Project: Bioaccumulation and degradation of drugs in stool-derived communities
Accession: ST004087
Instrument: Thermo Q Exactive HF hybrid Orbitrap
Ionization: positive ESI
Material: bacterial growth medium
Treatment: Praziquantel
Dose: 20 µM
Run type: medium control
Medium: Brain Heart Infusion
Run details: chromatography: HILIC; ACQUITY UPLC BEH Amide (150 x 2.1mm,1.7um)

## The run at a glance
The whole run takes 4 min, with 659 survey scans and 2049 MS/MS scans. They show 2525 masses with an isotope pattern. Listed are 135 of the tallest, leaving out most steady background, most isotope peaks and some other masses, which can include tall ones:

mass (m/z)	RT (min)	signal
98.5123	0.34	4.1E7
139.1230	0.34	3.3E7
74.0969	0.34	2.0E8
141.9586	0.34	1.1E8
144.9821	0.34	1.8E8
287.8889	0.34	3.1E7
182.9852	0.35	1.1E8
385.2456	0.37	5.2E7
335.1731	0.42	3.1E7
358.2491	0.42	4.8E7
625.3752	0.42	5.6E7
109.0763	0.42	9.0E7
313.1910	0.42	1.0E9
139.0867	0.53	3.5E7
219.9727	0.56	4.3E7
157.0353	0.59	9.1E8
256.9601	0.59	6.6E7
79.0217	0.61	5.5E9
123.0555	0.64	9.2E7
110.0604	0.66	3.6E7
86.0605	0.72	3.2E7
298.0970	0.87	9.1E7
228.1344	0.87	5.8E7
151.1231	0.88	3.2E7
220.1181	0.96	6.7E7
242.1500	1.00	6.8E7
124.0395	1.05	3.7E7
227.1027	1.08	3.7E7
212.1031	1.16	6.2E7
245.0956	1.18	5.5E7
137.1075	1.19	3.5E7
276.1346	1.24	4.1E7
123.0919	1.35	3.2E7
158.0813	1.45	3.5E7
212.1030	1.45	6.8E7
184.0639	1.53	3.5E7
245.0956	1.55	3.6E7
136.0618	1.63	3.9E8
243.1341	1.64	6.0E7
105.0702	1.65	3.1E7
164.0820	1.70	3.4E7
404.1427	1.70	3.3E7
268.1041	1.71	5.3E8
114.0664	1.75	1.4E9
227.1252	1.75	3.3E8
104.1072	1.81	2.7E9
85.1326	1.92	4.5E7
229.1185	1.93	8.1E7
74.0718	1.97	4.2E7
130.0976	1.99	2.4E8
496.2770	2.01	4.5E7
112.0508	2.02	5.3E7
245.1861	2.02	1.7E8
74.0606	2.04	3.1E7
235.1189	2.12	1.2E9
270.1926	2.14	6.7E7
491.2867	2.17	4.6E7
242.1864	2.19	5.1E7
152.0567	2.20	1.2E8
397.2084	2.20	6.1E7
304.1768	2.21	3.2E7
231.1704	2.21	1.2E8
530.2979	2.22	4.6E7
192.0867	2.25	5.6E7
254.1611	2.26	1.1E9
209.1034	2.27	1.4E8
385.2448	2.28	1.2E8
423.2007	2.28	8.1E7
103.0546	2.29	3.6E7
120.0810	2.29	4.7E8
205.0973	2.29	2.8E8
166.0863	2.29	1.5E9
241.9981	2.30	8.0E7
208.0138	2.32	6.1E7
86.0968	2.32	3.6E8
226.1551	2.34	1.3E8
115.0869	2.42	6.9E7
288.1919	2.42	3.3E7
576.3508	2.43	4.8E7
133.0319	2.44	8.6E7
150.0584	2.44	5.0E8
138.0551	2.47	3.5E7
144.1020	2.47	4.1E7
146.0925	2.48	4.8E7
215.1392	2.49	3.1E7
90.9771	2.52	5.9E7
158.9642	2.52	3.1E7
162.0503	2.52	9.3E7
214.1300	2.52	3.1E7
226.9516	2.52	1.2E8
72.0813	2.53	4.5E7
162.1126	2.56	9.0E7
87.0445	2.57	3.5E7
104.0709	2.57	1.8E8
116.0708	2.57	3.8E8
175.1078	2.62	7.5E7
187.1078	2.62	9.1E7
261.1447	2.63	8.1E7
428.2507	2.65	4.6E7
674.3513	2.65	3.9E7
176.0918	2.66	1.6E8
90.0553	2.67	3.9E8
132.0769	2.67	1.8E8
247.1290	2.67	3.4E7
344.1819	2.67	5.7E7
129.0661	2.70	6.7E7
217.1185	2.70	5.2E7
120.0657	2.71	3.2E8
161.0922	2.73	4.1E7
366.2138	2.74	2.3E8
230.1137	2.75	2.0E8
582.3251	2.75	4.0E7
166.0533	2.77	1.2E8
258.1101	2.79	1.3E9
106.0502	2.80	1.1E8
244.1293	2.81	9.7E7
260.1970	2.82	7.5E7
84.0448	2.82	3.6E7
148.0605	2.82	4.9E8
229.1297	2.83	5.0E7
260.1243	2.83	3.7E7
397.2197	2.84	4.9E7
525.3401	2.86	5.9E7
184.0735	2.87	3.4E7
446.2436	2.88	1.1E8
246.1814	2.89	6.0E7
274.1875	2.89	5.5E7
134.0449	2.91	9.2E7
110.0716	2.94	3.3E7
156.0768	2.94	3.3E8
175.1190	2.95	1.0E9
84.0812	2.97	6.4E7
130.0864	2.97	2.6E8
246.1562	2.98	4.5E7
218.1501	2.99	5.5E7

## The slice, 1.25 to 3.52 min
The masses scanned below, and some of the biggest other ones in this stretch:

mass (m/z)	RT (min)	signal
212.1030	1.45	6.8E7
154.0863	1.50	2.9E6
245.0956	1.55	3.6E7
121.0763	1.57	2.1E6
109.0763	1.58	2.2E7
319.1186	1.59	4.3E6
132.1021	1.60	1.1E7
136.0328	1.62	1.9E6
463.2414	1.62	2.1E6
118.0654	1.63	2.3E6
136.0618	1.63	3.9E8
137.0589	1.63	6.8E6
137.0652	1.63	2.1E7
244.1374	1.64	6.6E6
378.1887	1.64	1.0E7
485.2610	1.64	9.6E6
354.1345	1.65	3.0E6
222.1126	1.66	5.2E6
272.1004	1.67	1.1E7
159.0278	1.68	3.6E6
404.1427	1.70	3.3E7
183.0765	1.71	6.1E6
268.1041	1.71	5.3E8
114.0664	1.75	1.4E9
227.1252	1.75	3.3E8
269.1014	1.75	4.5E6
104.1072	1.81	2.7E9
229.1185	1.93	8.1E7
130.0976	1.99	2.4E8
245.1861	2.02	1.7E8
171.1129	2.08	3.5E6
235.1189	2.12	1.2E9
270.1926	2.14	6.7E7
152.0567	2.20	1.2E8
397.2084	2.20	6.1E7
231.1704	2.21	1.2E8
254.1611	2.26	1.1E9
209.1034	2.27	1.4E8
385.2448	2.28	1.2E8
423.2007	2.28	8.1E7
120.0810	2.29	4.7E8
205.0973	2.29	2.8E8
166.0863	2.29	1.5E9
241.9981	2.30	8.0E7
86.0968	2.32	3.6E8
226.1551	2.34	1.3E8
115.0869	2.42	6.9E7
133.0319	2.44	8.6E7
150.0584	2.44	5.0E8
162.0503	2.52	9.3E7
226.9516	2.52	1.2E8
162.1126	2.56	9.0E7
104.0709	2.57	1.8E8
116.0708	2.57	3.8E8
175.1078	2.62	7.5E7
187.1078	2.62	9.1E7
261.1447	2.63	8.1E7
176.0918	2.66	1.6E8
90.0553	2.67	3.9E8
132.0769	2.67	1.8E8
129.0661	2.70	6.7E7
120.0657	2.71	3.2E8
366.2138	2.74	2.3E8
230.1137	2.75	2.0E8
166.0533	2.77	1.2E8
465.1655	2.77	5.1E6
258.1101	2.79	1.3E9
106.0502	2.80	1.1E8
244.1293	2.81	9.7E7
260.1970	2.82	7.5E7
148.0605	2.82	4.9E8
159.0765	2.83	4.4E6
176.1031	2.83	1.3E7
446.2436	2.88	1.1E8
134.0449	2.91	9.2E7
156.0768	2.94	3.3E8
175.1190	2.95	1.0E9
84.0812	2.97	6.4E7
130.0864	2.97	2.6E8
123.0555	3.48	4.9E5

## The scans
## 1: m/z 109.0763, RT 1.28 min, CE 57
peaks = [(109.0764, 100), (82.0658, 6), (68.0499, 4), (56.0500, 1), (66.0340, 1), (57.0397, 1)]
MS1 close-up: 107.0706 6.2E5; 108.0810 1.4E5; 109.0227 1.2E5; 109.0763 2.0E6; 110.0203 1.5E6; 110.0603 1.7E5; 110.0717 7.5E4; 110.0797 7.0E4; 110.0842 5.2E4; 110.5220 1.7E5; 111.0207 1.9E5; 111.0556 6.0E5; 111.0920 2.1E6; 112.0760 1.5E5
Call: Ion formula C6H9N2+; adduct and structure open. (p = 0.92).
Assigned peaks:
  56.0500 = C3H6N+ (loss of C3H3N)
  66.0340 = C4H4N+ (loss of C2H5N)
  68.0499 = C4H6N+ (loss of C2H3N)
  82.0658 = C5H8N+ (loss of HCN)
  109.0764 = C6H9N2+ precursor

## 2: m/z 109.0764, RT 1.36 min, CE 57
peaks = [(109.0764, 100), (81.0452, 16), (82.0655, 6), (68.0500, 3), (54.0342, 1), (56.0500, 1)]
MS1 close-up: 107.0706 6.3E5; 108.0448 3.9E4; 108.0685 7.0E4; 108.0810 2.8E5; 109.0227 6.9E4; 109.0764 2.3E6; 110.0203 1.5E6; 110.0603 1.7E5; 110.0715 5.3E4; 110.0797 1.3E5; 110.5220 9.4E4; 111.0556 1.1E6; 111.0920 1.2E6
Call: Ion formula C6H9N2+; adduct and structure open. (p = 1.00).
Assigned peaks:
  54.0342 = C3H4N+ (loss of C3H5N)
  56.0500 = C3H6N+ (loss of C3H3N)
  68.0500 = C4H6N+ (loss of C2H3N)
  81.0452 = C4H5N2+ (loss of C2H4)
  82.0655 = C5H8N+ (loss of HCN)
  109.0764 = C6H9N2+ precursor

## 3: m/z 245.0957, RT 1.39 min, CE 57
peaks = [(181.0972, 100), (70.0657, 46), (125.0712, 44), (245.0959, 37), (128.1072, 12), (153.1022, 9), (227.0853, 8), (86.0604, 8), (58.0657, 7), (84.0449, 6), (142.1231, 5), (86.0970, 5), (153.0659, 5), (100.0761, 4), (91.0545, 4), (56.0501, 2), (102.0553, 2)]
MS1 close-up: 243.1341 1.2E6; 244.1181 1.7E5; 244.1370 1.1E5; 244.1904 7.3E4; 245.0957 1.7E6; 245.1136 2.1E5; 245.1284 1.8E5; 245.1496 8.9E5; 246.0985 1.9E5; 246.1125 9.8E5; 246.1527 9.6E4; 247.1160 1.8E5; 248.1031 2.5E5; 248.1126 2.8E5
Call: Likely formula C10H16N2O3S ([M+H]+, ion C10H17N2O3S+). (p = 0.96).
Assigned peaks:
  58.0657 = C3H8N+ (loss of C7H9NO3S)
  70.0657 = C4H8N+ (loss of C6H9NO3S)
  84.0449 = C4H6NO+ (loss of C6H11NO2S)
  86.0604 = C4H8NO+ (loss of C6H9NO2S)
  86.0970 = C5H12N+ (loss of C5H5NO3S)
  100.0761 = C5H10NO+ (loss of C5H7NO2S)
  125.0712 = C6H9N2O+ (loss of C4H8O2S)
  128.1072 = C7H14NO+ (loss of C3H3NO2S)
  142.1231 = C8H16NO+ (loss of C2HNO2S)
  153.0659 = C7H9N2O2+ (loss of C3H8OS)
  153.1022 = C8H13N2O+ (loss of C2H4O2S)
  181.0972 = C9H13N2O2+ (loss of CH4OS)
  227.0853 = C10H15N2O2S+ (loss of H2O)
  245.0959 = C10H17N2O3S+ precursor
Chance of each structure for C10H16N2O3S [M+H]+:
  Cyclo(L-Pro-OMet), C[S+]([O-])CCC1NC(=O)C2CCCN2C1=O, p=0.49
  not listed, p=0.51

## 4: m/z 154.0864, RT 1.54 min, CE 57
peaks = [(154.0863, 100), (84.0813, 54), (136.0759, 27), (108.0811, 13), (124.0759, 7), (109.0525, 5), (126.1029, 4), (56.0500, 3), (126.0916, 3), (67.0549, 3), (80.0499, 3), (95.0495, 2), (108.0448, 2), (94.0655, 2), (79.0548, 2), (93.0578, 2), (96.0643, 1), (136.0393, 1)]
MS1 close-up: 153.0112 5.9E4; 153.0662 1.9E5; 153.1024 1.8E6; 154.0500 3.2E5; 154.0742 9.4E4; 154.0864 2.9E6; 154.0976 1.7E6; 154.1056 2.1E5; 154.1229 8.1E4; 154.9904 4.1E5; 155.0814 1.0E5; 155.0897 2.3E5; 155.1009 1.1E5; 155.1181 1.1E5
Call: Likely formula C8H11NO2 ([M+H]+, ion C8H12NO2+). (p = 0.71).
Assigned peaks:
  56.0500 = C3H6N+ (loss of C5H6O2)
  67.0549 = C5H7+ (loss of C3H5NO2)
  80.0499 = C5H6N+ (loss of C3H6O2)
  84.0813 = C5H10N+ (loss of C3H2O2)
  95.0495 = C6H7O+ (loss of C2H5NO)
  108.0811 = C7H10N+ (loss of CH2O2)
  124.0759 = C7H10NO+ (loss of CH2O)
  126.0916 = C7H12NO+ (loss of CO)
  136.0759 = C8H10NO+ (loss of H2O)
  154.0863 = C8H12NO2+ precursor

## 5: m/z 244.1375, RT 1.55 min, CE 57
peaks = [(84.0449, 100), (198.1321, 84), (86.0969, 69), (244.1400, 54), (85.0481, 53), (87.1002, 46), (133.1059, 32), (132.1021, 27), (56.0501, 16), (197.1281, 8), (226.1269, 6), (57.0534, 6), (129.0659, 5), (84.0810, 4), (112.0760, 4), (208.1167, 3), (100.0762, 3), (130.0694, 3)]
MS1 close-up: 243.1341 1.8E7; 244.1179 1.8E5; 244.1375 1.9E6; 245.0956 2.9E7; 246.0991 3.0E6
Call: Ion formula C11H19N2O4+; adduct and structure open. The selected precursor is its M+1 isotope peak.

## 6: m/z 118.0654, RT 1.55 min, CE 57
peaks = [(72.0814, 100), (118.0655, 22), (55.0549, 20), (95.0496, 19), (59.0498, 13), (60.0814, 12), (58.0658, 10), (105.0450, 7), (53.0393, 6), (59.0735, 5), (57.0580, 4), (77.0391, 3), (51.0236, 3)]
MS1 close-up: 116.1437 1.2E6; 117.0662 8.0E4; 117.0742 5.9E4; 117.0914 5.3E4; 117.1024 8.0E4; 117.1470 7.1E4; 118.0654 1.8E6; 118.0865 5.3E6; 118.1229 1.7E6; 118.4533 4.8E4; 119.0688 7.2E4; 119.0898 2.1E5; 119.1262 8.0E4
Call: Ion formula C8H8N+; adduct and structure open. A better scan would help confirm this. Some main peaks are unassigned, so the spectrum may be mixed. The spectrum may be mixed.

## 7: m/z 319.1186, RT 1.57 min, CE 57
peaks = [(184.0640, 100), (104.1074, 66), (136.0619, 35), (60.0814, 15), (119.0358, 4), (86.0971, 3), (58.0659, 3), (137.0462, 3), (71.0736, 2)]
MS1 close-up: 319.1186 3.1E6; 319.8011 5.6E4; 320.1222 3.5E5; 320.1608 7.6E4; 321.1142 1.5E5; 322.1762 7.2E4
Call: Fragments with one fitting formula: 136.0619 C5H6N5+, 104.1074 C5H14NO+, 60.0814 C3H10N+. Ranked ion formulas (unconfirmed): C10H19N6O4S+ 0.12.

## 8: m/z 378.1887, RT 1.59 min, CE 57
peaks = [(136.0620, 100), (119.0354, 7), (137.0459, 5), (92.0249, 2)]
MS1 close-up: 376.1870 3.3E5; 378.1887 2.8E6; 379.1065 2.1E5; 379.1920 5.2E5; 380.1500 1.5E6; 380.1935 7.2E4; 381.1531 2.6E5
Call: Best ion formula, uncertain: C18H29NNaO6+. This ion alone may not settle the call. Some main peaks are unassigned, so the spectrum may be mixed.

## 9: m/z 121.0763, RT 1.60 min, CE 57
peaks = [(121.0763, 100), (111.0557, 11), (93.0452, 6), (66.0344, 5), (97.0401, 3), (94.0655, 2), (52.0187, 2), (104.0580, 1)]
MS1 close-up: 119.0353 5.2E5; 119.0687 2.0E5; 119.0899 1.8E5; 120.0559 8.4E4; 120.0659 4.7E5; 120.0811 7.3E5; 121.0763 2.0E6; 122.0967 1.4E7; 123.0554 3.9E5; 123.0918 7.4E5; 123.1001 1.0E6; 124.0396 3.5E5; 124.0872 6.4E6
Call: Best ion formula, uncertain: C7H9N2+. (p = 0.78).
Assigned peaks:
  52.0187 = C3H2N+ (loss of C4H7N)
  66.0344 = C4H4N+ (loss of C3H5N)
  93.0452 = C5H5N2+ (loss of C2H4)
  94.0655 = C6H8N+ (loss of HCN)
  121.0763 = C7H9N2+ precursor
Chance of each structure for C7H10N2O [M+H-H2O]+:
  3-pyrazin-2-ylpropan-1-ol, OCCCc1cnccn1, p=0.21
  not listed, p=0.79

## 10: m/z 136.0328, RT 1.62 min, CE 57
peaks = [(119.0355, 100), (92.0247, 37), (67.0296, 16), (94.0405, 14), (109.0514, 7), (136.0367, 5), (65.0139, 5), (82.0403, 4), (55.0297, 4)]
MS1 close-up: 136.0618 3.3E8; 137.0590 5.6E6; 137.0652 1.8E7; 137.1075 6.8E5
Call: No confident match or formula. The spectrum may be mixed.

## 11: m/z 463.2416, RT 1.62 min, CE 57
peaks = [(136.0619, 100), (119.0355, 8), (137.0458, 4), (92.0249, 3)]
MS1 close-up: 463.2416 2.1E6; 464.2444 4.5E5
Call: Fragments with one fitting formula: 136.0619 C5H6N5+, 119.0355 C5H3N4+. Ranked ion formulas (unconfirmed): C20H31N8O5+ 0.14.

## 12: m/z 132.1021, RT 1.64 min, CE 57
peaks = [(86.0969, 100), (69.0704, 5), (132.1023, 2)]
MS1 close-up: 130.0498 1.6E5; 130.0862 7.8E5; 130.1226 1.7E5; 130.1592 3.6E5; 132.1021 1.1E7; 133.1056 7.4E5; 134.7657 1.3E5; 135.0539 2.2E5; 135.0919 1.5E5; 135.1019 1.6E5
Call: [M+H]+ of C6H13NO2; a weak lead is Isoleucine, CCC(C)C(N)C(=O)O or something close to it. (p = 0.53).
Assigned peaks:
  69.0704 = C5H9+ (loss of CH5NO2)
  86.0969 = C5H12N+ (loss of CH2O2)
  132.1023 = C6H14NO2+ precursor

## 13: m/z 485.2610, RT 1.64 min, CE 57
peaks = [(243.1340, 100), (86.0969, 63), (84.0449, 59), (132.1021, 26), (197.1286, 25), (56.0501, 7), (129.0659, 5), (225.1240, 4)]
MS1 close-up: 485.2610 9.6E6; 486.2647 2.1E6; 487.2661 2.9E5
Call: Best ion formula, uncertain: C22H37N4O8+. (p = 0.90). Likely class: Carboxylic acids and derivatives.
Assigned peaks:
  56.0501 = C3H6N+
  84.0449 = C4H6NO+
  86.0969 = C5H12N+
  129.0659 = C5H9N2O2+
  132.1021 = C6H14NO2+
  197.1286 = C10H17N2O2+
  225.1240 = C11H17N2O3+
  243.1340 = C11H19N2O4+

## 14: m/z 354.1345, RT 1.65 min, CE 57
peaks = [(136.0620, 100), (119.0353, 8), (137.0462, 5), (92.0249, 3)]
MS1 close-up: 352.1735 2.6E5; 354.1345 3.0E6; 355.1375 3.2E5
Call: Fragments with one fitting formula: 137.0462 C5H5N4O+, 136.0620 C5H6N5+, 119.0353 C5H3N4+.

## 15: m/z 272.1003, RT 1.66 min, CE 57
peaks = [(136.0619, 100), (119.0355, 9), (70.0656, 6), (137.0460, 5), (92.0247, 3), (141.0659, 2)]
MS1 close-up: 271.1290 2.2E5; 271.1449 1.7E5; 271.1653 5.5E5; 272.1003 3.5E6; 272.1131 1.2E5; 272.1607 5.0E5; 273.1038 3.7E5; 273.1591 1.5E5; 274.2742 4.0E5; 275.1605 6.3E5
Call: Fragments with one fitting formula: 136.0619 C5H6N5+, 119.0355 C5H3N4+, 70.0656 C4H8N+.

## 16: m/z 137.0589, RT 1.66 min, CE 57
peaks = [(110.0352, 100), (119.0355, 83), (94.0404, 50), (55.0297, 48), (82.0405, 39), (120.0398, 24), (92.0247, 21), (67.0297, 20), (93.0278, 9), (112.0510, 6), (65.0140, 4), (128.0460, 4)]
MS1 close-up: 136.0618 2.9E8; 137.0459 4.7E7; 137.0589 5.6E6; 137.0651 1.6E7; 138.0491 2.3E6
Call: Fragments with one fitting formula: 110.0352 C4H4N3O+, 94.0404 C4H4N3+, 92.0247 C4H2N3+, 82.0405 C3H4N3+, 67.0297 C3H3N2+. The spectrum may be mixed.

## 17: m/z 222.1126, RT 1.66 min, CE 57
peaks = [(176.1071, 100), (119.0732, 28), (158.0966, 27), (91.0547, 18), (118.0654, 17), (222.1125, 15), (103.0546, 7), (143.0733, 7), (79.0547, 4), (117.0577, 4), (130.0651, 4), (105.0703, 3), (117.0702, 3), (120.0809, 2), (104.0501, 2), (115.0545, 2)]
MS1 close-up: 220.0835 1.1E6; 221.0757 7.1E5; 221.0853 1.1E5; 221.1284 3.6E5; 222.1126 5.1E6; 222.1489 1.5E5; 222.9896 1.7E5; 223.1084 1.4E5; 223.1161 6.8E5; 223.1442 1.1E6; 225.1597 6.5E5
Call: Tentatively 2-(2-oxopropylamino)-3-phenylpropanoic acid, CC(=O)CNC(Cc1ccccc1)C(=O)O (C12H15NO3, [M+H]+). (p = 0.65).
Assigned peaks:
  79.0547 = C6H7+ (loss of C6H9NO3)
  91.0547 = C7H7+ (loss of C5H9NO3)
  103.0546 = C8H7+ (loss of C4H9NO3)
  118.0654 = C8H8N+ (loss of C4H8O3)
  119.0732 = C8H9N+•
  158.0966 = C11H12N+ (loss of CH2O2 + H2O)
  176.1071 = C11H14NO+ (loss of CH2O2)
  222.1125 = C12H16NO3+ precursor
Chance of each structure for C12H15NO3 [M+H]+:
  2-(2-oxopropylamino)-3-phenylpropanoic acid, CC(=O)CNC(Cc1ccccc1)C(=O)O, p=0.65
  not listed, p=0.35

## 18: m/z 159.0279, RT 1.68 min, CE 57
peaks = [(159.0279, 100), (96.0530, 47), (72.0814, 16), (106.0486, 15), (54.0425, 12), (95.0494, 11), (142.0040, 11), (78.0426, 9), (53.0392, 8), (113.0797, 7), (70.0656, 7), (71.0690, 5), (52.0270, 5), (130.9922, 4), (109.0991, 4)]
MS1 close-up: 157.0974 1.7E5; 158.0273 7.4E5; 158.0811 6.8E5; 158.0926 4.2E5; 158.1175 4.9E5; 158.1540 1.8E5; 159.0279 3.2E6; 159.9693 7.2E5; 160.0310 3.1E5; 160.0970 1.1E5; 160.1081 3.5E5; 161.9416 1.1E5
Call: Ion formula C5H4N4NaO+; adduct and structure open. This ion alone may not settle the call.

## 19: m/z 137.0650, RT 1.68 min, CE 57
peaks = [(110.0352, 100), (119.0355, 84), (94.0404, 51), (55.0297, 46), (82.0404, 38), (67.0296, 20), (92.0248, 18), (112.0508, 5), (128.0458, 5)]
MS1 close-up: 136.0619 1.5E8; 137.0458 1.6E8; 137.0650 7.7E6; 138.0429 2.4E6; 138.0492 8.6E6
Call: Best ion formula, uncertain: C5H6N5+. The selected precursor is its M+1 isotope peak. (p = 0.83) The spectrum may be mixed.

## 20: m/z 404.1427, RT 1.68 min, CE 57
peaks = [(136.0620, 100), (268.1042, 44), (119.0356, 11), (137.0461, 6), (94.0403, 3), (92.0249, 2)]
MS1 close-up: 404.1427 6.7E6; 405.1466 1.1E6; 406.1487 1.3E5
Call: Ranked ion formulas (unconfirmed): C15H18N9O5+ 0.69. The first would be C15H17N9O5 as [M+H]+. If C15H18N9O5+: peaks explained: 268.1042 C10H14N5O4+, 137.0461 C5H5N4O+, 136.0620 C5H6N5+, 119.0356 C5H3N4+.

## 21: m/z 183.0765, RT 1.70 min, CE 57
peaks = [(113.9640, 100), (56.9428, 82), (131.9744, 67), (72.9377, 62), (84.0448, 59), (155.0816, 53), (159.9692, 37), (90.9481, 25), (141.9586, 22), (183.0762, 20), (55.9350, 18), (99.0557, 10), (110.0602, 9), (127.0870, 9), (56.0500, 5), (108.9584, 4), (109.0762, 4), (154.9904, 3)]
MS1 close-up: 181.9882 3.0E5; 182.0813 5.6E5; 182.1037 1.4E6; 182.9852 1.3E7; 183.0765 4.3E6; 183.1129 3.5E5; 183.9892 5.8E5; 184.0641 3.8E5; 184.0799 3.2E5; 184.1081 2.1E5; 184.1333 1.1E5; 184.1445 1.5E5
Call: Ion formula C8H11N2O3+; adduct and structure open. This ion alone may not settle the call. Some main peaks are unassigned, so the spectrum may be mixed. The spectrum may be mixed.

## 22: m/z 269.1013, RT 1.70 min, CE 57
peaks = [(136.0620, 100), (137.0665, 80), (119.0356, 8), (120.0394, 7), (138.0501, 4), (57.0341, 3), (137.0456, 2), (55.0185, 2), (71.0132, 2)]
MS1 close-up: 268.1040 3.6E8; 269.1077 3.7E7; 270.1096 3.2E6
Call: Fragments with one fitting formula: 136.0620 C5H6N5+, 119.0356 C5H3N4+. The spectrum may be mixed.

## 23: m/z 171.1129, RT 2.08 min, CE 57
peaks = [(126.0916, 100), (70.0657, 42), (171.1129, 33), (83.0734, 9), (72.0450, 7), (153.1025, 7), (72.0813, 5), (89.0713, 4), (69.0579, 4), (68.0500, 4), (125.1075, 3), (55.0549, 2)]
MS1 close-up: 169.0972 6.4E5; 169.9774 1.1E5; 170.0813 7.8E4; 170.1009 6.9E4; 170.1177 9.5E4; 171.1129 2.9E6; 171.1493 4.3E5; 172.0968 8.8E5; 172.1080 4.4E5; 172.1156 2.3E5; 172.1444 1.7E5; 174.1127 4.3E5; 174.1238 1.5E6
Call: Ion formula C8H15N2O2+; adduct and structure open. (p = 1.00).
Assigned peaks:
  70.0657 = C4H8N+ (loss of C4H7NO2)
  72.0450 = C3H6NO+ (loss of C5H9NO)
  72.0813 = C4H10N+ (loss of C4H5NO2)
  89.0713 = C3H9N2O+ (loss of C5H6O)
  126.0916 = C7H12NO+ (loss of CH3NO)
  153.1025 = C8H13N2O+ (loss of H2O)
  171.1129 = C8H15N2O2+ precursor

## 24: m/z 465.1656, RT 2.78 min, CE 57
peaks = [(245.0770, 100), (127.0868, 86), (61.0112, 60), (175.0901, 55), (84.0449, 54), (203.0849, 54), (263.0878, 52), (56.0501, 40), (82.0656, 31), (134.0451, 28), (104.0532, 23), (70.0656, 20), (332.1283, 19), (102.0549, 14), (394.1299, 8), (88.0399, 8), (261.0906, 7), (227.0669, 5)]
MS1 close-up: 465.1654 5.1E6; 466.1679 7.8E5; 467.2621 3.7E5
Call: Likely formula C17H28N4O9S ([M+H]+, ion C17H29N4O9S+). (p = 0.96).
Assigned peaks:
  56.0501 = C3H6N+
  61.0112 = C2H5S+
  70.0656 = C4H8N+
  82.0656 = C5H8N+
  84.0449 = C4H6NO+
  88.0399 = C3H6NO2+
  102.0549 = C4H8NO2+
  104.0532 = C4H10NS+
  127.0868 = C6H11N2O+
  134.0451 = C4H8NO4+
  175.0901 = C7H15N2OS+
  203.0849 = C8H15N2O2S+
  227.0669 = C9H11N2O5+
  245.0770 = C9H13N2O6+
  261.0906 = C10H17N2O4S+
  263.0878 = C9H15N2O7+
  332.1283 = C13H22N3O5S+ (loss of C4H7NO4)
  394.1299 = C14H24N3O8S+ (loss of C3H5NO)
Chance of each structure for C17H28N4O9S [M+H]+:
  CSCCC(NC(=O)C(C)N)C(=O)NC(CCC(=O)O)C(=O)NC(CC(=O)O)C(=O)O (in silico), p=0.18
  not listed, p=0.82

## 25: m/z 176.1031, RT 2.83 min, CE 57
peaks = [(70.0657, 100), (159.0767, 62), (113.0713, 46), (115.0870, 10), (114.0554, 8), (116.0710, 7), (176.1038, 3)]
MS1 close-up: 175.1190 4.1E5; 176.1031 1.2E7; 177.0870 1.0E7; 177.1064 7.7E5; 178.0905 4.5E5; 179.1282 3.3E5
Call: [M+H]+ of Citrulline (C6H13N3O3); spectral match. NC(=O)NCCCC(N)C(=O)O.
Assigned peaks:
  70.0657 = C4H8N+ (loss of C2H6N2O3)
  113.0713 = C5H9N2O+ (loss of CH5NO2)
  114.0554 = C5H8NO2+ (loss of CH6N2O)
  115.0870 = C5H11N2O+ (loss of CH3NO2)
  116.0710 = C5H10NO2+ (piece *CCCC(N)C(=O)O)
  159.0767 = C6H11N2O3+ (loss of NH3)
  176.1038 = C6H14N3O3+ precursor

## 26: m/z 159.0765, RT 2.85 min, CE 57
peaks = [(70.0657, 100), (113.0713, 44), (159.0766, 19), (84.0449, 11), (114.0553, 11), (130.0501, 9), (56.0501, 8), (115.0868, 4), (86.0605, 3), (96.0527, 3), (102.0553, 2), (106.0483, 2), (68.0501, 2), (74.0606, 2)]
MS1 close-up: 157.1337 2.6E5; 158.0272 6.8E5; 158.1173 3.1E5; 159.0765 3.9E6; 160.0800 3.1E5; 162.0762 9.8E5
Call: Elutes with scan 25, and together they fit one molecule, C6H13N3O3, as [M+H]+ there and [M+H-NH3]+ here. So this ion is probably C6H11N2O3+.
Assigned peaks:
  56.0501 = C3H6N+ (loss of C3H5NO3)
  70.0657 = C4H8N+ (loss of C2H3NO3)
  84.0449 = C4H6NO+ (loss of C2H5NO2)
  113.0713 = C5H9N2O+ (loss of CH2O2)
  114.0553 = C5H8NO2+ (loss of CH3NO)
  115.0868 = C5H11N2O+ (loss of CO2)
  130.0501 = C5H8NO3+ (loss of CH3N)
  159.0766 = C6H11N2O3+ precursor

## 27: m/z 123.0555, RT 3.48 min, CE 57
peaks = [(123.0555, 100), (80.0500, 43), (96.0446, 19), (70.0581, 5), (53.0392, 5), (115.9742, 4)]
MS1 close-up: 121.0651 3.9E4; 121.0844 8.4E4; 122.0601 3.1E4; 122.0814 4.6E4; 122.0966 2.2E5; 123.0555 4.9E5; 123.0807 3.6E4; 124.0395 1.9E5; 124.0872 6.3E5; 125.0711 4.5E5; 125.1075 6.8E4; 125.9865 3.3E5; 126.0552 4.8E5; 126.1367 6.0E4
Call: Likely formula C6H6N2O ([M+H]+, ion C6H7N2O+). (p = 0.93).
Assigned peaks:
  53.0392 = C4H5+ (loss of C2H2N2O)
  80.0500 = C5H6N+ (loss of HNCO)
  96.0446 = C5H6NO+ (loss of HCN)
  123.0555 = C6H7N2O+ precursor
Chance of each structure for C6H6N2O [M+H]+:
  Nicotinamide, NC(=O)c1cccnc1, p=0.48
  Isonicotinamide, NC(=O)c1ccncc1, p=0.20
  not listed, p=0.32

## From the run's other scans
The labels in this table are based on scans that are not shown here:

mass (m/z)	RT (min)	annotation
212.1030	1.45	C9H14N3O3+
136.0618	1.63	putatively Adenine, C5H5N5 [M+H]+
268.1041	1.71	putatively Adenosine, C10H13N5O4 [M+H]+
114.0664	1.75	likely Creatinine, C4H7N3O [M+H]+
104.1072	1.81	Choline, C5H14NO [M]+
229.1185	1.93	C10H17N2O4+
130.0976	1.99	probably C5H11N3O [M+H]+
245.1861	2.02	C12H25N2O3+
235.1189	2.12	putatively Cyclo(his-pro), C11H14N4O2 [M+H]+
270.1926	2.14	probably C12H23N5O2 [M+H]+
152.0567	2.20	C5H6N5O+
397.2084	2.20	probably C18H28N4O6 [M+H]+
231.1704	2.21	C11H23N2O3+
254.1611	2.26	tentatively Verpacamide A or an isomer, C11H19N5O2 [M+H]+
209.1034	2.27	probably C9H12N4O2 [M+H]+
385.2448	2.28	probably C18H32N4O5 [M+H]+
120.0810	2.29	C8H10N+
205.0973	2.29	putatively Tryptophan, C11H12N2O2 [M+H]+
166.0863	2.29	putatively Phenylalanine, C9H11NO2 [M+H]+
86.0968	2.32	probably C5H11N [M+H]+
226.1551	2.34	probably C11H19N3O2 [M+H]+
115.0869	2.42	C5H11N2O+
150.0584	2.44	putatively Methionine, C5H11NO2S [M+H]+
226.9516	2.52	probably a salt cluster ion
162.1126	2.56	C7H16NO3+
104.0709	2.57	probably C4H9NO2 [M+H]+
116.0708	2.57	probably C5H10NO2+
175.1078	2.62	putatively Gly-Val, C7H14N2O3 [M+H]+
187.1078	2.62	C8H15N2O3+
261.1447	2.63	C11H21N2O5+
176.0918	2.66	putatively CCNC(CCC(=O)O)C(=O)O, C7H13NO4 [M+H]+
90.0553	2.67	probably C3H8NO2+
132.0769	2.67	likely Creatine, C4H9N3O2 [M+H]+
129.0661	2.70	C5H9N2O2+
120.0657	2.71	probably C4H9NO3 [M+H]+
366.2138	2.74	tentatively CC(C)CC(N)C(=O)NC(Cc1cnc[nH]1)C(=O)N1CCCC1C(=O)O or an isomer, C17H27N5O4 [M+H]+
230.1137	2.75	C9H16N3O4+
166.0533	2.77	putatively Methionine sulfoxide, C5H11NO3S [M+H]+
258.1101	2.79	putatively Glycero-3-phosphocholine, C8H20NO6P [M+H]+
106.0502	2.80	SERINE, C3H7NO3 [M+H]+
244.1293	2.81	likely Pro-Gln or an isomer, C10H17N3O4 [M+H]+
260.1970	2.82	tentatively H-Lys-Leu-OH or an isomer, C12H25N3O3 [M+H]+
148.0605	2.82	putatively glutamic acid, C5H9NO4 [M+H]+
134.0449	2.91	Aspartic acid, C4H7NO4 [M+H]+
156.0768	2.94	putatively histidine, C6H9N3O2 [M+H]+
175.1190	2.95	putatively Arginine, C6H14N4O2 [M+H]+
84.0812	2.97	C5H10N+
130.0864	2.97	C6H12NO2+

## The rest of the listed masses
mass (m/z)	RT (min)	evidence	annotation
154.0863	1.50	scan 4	probably C8H11NO2 [M+H]+
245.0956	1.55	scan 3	probably C10H16N2O3S [M+H]+
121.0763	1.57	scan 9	tentatively C7H9N2+
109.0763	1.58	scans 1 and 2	C6H9N2+
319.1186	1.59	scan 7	unknown
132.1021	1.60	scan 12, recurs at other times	tentatively Isoleucine or an isomer, C6H13NO2 [M+H]+ (perhaps background, or a peak's tail)
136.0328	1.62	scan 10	unknown
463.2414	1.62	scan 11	unknown
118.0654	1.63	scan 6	probably C8H8N+ (the spectrum may be mixed)
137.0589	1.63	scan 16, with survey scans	probably an isotope peak of 136.0618
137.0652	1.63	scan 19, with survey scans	probably an isotope peak of 136.0618
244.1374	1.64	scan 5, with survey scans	probably an isotope peak of 243.1341
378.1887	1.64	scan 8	tentatively C18H29NNaO6+ (the spectrum may be mixed)
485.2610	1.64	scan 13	tentatively C22H37N4O8+
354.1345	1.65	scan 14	unknown
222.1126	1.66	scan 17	tentatively 2-(2-oxopropylamino)-3-phenylpropanoic acid, C12H15NO3 [M+H]+
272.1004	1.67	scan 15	unknown
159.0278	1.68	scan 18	probably C5H4N4NaO+
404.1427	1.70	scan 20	unknown
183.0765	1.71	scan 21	probably C8H11N2O3+ (the spectrum may be mixed)
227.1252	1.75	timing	probably [2M+H]+ of the molecule that gives 114.0664 (likely Creatinine)
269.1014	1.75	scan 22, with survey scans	probably an isotope peak of 268.1041
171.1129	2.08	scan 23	C8H15N2O2+
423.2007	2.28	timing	probably [M+K]+ of the molecule that gives 385.2448 (C18H32N4O5)
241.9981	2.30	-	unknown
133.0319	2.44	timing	probably [M+H-NH3]+ of the molecule that gives 150.0584 (putatively Methionine)
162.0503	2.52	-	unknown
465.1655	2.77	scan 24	probably C17H28N4O9S [M+H]+
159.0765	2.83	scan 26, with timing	probably [M+H-NH3]+ of the molecule that gives 176.1031 (putatively Citrulline)
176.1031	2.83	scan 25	putatively Citrulline, C6H13N3O3 [M+H]+
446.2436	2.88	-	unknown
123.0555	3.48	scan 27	probably C6H6N2O [M+H]+

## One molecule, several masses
- At 1.75 min, 2 masses probably come from one molecule, likely Creatinine (C4H7N3O): 114.0664 [M+H]+ and 227.1252 [2M+H]+.
- At 2.28 min, 2 masses probably come from one molecule, C18H32N4O5: 385.2448 [M+H]+ and 423.2007 [M+K]+.
- At 2.44 min, 2 masses probably come from one molecule, putatively Methionine (C5H11NO2S): 150.0584 [M+H]+ and 133.0319 [M+H-NH3]+.
- At 2.83 min, 2 masses probably come from one molecule, putatively Citrulline (C6H13N3O3): 176.1031 [M+H]+ and 159.0765 [M+H-NH3]+.